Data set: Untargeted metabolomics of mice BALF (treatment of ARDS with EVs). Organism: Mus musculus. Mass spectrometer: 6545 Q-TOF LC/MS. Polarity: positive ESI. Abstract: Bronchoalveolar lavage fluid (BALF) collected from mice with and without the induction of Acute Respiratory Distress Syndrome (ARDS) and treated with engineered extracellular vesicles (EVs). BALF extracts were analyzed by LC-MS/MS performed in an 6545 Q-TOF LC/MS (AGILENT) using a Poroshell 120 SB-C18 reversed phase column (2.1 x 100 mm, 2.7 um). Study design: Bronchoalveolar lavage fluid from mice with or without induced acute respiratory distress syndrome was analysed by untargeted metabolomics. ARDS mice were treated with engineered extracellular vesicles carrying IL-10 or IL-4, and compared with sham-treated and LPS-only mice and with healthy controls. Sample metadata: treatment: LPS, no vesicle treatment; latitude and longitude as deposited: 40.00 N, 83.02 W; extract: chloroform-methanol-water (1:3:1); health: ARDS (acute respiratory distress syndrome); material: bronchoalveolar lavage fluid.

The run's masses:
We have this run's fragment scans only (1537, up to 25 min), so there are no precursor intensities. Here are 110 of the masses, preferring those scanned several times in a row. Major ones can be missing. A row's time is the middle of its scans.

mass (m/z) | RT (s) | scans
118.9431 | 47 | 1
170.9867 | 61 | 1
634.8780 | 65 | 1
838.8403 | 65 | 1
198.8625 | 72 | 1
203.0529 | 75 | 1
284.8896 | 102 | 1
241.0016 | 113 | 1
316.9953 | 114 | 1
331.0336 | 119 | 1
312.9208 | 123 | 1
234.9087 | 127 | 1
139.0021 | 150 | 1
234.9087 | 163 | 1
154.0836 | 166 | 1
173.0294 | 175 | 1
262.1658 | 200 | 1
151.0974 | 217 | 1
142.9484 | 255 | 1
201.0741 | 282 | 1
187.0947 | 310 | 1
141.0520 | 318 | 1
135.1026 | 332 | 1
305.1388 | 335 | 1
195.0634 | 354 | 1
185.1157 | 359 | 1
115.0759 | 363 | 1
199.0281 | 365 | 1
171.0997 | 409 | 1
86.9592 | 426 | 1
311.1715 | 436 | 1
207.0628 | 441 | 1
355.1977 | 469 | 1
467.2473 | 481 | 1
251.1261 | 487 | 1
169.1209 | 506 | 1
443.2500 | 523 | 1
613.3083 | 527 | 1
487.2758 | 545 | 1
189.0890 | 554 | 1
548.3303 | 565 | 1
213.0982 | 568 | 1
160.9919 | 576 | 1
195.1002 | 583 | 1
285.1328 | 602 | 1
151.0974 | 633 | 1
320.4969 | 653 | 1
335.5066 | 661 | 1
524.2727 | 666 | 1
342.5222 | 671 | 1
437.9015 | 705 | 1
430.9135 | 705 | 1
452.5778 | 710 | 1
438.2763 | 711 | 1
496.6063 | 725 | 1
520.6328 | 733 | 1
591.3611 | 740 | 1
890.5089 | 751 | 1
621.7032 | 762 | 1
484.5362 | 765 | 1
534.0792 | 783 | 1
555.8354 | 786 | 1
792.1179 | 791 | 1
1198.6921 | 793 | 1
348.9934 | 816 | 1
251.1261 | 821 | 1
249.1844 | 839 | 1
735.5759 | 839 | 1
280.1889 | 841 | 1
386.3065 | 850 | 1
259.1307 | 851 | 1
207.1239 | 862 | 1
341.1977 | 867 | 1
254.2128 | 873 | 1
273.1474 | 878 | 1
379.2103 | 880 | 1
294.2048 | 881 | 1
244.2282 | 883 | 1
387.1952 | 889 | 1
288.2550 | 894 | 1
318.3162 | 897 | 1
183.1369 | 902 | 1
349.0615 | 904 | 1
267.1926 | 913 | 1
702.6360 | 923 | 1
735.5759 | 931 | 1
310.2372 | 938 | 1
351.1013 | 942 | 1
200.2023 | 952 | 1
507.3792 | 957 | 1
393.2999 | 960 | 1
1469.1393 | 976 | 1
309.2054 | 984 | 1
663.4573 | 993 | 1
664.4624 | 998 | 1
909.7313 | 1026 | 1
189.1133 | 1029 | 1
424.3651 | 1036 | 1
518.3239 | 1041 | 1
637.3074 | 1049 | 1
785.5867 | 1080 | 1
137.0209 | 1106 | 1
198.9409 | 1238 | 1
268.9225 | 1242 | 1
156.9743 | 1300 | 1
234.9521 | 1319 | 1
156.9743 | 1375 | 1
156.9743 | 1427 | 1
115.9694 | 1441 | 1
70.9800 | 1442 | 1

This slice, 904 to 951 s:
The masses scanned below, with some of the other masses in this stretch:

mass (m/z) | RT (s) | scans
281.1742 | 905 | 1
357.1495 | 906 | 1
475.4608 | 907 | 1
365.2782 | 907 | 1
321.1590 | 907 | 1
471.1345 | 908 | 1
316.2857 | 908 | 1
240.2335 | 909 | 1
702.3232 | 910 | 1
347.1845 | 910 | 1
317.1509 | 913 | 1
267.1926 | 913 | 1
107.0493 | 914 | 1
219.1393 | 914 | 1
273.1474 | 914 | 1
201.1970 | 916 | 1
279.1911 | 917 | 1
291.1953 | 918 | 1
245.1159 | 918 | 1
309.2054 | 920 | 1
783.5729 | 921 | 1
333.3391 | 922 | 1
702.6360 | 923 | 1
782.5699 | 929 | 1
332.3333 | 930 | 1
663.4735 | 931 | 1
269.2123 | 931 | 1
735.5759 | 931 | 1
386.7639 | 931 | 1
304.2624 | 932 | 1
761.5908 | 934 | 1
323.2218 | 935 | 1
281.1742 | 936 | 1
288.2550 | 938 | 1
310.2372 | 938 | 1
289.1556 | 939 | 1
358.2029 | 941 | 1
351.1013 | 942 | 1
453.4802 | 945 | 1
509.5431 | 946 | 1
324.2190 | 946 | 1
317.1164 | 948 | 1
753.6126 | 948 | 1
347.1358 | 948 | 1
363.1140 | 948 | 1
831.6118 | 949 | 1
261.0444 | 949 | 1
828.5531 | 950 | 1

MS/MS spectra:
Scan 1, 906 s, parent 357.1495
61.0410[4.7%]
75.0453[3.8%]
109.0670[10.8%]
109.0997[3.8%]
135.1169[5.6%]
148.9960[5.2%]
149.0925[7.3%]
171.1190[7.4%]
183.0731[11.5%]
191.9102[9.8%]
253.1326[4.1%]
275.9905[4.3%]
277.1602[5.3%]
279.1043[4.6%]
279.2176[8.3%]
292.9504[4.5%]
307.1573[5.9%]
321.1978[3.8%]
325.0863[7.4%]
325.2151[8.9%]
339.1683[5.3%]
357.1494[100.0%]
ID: No annotation.

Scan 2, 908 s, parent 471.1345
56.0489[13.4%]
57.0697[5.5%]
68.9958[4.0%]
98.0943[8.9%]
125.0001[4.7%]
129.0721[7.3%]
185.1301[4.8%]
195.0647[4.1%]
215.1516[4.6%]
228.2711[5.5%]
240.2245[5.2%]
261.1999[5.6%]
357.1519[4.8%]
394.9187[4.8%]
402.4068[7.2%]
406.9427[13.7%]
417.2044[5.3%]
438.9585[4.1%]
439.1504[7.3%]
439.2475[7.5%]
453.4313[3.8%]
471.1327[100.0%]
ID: No confident match or formula.

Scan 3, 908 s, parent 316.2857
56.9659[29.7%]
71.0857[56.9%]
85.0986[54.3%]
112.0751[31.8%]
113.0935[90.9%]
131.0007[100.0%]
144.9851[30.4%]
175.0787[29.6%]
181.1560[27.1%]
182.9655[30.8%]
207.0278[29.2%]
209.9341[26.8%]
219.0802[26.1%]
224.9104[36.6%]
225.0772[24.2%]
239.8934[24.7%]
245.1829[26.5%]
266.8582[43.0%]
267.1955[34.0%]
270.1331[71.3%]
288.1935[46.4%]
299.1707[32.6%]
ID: Best ion formula, uncertain: C18H38NO3+. Some main peaks are unassigned, so the spectrum may be mixed.

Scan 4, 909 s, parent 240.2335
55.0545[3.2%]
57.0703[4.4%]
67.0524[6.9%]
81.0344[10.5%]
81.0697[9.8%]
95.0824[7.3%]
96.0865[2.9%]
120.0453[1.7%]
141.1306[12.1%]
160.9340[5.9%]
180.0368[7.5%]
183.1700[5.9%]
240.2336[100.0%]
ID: Best ion formula, uncertain: C15H30NO+.

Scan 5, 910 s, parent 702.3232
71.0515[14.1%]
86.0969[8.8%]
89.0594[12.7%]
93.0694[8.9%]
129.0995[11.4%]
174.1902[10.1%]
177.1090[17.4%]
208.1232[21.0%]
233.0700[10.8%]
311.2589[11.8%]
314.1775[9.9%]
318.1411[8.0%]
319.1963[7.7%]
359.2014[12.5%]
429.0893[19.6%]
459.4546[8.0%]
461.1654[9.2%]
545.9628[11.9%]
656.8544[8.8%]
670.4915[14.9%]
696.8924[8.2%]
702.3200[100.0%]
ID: Ranked ion formulas (unconfirmed): C39H45FN3O8+ 0.84. The first would be C39H44FN3O8 as [M+H]+. If C39H45FN3O8+: peaks explained: 429.0893 C24H14FN2O5+, 318.1411 C20H17FN3+, 311.2589 C19H35O3+, 177.1090 C12H14F+, 93.0694 C7H9+, 86.0969 C5H12N+.

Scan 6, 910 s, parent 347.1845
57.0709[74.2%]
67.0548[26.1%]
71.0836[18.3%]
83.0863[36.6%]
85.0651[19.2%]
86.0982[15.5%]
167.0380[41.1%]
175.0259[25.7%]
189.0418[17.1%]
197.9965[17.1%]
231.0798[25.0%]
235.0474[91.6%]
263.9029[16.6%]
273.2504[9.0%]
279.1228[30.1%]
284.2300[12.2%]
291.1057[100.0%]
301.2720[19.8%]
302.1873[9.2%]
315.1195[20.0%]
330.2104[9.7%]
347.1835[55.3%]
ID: Losses from the precursor: C5H8 to 279.1228.

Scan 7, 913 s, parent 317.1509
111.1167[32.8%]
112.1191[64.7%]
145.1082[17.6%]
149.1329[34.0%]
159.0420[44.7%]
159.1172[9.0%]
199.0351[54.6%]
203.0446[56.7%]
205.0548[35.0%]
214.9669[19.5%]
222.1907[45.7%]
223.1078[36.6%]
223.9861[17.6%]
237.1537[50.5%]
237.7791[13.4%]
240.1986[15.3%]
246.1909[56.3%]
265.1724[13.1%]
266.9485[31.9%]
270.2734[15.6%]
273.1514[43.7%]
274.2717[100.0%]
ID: No annotation.

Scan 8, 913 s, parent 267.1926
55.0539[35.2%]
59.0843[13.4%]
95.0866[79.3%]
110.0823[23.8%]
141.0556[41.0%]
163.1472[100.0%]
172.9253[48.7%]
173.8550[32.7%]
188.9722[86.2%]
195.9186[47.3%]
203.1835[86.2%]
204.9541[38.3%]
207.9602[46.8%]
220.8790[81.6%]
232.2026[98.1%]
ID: Not annotated.

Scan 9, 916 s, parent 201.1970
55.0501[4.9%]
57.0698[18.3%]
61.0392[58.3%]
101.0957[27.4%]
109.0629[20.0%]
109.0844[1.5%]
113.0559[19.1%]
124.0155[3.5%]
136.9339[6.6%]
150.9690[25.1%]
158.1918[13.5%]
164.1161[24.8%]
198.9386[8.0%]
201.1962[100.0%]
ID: Best ion formula, uncertain: C11H25N2O+.

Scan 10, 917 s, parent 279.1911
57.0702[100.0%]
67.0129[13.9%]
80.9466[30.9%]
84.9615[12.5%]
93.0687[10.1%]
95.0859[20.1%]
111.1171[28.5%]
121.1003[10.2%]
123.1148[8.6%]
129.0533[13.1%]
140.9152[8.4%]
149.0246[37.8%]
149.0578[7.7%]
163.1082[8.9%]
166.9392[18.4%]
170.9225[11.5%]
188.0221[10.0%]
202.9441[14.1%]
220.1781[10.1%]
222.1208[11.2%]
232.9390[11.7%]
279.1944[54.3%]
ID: Not annotated.

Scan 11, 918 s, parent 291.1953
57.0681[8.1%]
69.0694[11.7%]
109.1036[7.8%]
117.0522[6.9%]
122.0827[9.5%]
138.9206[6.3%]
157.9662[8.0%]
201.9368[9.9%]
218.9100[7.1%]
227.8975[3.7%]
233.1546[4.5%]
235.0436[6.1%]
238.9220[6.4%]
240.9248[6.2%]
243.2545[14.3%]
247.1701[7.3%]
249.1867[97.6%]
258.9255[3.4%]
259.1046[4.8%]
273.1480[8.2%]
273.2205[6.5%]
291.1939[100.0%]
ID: Best ion formula, uncertain: C16H28NaO3+. Another ion of the same compound would help confirm this.
Peak formulas, by exact mass:
  m/z 291.1939 precursor
  m/z 249.1867 C16H25O2+
  m/z 69.0694 C5H9+

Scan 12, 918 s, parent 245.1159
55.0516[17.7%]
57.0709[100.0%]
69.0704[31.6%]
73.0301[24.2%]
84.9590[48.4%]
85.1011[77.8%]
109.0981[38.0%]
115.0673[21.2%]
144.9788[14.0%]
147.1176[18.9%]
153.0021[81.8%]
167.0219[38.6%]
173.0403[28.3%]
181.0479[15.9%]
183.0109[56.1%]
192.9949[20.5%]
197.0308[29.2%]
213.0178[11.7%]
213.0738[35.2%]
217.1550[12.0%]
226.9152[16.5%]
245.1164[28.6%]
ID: Not annotated.

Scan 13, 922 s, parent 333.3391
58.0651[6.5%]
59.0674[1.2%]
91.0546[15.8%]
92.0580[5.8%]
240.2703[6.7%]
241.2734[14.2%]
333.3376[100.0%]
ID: Unassigned.

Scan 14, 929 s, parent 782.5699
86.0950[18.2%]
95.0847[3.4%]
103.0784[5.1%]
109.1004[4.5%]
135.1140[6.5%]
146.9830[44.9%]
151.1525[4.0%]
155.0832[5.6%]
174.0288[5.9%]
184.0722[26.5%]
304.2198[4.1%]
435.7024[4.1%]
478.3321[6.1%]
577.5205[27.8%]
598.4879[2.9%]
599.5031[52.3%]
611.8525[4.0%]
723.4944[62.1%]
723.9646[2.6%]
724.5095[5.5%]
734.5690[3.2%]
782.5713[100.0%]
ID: Lipid PC 34:1 (C42H82NO8P, [M+Na]+); chains and positions are not fixed.
Peak formulas, by exact mass:
  m/z 782.5713 precursor
  m/z 723.4944 C39H73NaO8P+ (C3H9N lost)
  m/z 478.3321 C24H49NO6P+
  m/z 174.0288 C4H10NNaO3P+
  m/z 146.9830 C2H5NaO4P+
  m/z 109.1004 C8H13+
  m/z 95.0847 C7H11+

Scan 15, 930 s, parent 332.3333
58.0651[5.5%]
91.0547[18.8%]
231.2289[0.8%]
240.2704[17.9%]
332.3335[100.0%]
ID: [M]+ of C23H42N: Benzyl-dimethyl-tetradecylammonium, CCCCCCCCCCCCCC[N+](C)(C)Cc1ccccc1, or an isomer much like it. Class: Benzene and substituted derivatives.
Peak formulas, by exact mass:
  m/z 332.3335 precursor
  m/z 240.2704 C16H34N+ (C7H8 lost)
  m/z 91.0547 C7H7+
  m/z 58.0651 C3H8N+

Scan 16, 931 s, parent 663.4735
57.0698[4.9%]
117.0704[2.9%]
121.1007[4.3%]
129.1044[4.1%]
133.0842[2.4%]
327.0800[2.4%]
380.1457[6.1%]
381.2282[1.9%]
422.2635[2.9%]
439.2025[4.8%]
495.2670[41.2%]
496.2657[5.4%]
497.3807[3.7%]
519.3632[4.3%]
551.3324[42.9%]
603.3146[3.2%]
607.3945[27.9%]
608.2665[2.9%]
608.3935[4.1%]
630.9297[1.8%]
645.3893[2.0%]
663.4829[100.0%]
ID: No annotation.

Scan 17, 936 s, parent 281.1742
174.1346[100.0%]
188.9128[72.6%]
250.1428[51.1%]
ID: Best ion formula, uncertain: C14H26NaO4+. This scan alone may not settle the call.

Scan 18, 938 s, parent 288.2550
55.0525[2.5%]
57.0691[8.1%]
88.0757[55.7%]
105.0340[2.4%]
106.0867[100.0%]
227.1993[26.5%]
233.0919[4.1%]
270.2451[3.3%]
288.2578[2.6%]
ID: [M+H]+ of C16H33NO3: Lauryl diethanolamide, CCCCCCCCCCCC(=O)N(CCO)CCO, or an isomer much like it.
Peak formulas, by exact mass:
  m/z 227.1993 C14H27O2+ (C2H7NO lost)
  m/z 106.0867 C4H12NO2+
  m/z 88.0757 C4H10NO+
  m/z 57.0691 C4H9+

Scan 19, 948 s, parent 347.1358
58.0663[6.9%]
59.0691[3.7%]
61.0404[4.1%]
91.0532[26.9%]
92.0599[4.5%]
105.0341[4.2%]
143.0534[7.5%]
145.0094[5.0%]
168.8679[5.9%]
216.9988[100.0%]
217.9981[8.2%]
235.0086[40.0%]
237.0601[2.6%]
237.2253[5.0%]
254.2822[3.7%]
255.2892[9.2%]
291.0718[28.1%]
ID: Losses from the precursor: C4H8 to 291.0718.

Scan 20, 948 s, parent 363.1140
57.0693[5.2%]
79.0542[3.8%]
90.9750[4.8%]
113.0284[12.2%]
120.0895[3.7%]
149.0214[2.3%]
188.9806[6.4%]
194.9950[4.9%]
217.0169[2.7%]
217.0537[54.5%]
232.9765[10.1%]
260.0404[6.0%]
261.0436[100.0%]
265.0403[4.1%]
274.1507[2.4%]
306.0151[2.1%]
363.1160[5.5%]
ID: Ion C18H20ClN2O4+, likely [M+H]+ of C18H19ClN2O4; structure open. This scan alone may not settle the call.
Peak formulas, by exact mass:
  m/z 265.0403 C17H10ClO+
  m/z 261.0436 C13H10ClN2O2+
  m/z 217.0537 C12H10ClN2+
  m/z 194.9950 C8H4ClN2O2+
  m/z 57.0693 C4H9+

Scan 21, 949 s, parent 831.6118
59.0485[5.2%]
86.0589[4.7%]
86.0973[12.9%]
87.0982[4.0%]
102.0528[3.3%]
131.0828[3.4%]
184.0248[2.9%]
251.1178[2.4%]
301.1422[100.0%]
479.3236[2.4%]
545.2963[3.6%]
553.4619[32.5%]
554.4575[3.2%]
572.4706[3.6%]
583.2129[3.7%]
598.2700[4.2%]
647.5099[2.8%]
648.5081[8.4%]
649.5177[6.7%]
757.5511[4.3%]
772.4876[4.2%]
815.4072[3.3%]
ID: No annotation.

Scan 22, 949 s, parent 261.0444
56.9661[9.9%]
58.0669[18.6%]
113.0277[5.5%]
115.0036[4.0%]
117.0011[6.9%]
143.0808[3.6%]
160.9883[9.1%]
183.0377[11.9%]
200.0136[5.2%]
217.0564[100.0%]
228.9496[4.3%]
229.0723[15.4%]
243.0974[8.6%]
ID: Probably not a sample metabolite as such: calcium adduct ion, CaC12H13O4+. This scan alone may not settle the call.

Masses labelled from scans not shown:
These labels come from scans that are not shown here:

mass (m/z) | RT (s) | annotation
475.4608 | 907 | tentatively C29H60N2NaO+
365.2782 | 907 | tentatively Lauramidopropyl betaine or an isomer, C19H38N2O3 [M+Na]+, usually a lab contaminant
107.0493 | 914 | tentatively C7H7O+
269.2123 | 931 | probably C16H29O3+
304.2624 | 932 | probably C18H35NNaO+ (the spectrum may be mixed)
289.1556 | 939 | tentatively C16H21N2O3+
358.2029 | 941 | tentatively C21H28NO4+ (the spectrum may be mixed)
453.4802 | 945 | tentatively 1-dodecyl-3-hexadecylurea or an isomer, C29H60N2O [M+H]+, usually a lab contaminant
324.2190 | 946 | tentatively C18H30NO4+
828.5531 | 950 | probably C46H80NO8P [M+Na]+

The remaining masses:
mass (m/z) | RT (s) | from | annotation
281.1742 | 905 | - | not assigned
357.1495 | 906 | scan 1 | not assigned
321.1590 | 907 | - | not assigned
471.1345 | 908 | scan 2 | not assigned
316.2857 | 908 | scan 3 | tentatively C18H38NO3+ (the spectrum may be mixed)
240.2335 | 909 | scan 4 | tentatively C15H30NO+
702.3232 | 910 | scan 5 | not assigned
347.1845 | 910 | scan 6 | not assigned
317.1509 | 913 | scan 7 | not assigned
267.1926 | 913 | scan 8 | not assigned
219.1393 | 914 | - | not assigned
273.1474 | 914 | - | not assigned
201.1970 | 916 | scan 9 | tentatively C11H25N2O+
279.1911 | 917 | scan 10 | not assigned
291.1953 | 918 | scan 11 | tentatively C16H28NaO3+
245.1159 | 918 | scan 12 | not assigned
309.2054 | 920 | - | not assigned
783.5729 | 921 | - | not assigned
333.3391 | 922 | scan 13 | not assigned
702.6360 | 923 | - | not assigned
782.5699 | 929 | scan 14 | PC 34:1, C42H82NO8P [M+Na]+
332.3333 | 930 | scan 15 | Benzyl-dimethyl-tetradecylammonium or an isomer, C23H42N [M]+, usually a lab contaminant
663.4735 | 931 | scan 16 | not assigned
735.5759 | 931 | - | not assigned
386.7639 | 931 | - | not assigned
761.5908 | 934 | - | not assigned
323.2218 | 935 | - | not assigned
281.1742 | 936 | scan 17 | tentatively C14H26NaO4+
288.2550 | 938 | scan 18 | Lauryl diethanolamide or an isomer, C16H33NO3 [M+H]+, usually a lab contaminant
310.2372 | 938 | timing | probably [M+Na]+ of the molecule that gives 288.2550 (Lauryl diethanolamide or an isomer), usually a lab contaminant
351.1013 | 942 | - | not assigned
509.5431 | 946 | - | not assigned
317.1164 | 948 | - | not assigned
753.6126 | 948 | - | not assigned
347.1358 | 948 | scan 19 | not assigned
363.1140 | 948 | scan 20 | probably C18H19ClN2O4 [M+H]+
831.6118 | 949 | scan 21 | not assigned
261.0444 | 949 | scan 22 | probably a calcium adduct ion

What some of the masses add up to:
- At 938 s, 2 masses probably come from one molecule, Lauryl diethanolamide or an isomer (C16H33NO3), usually a lab contaminant: 288.2550 [M+H]+ and 310.2372 [M+Na]+.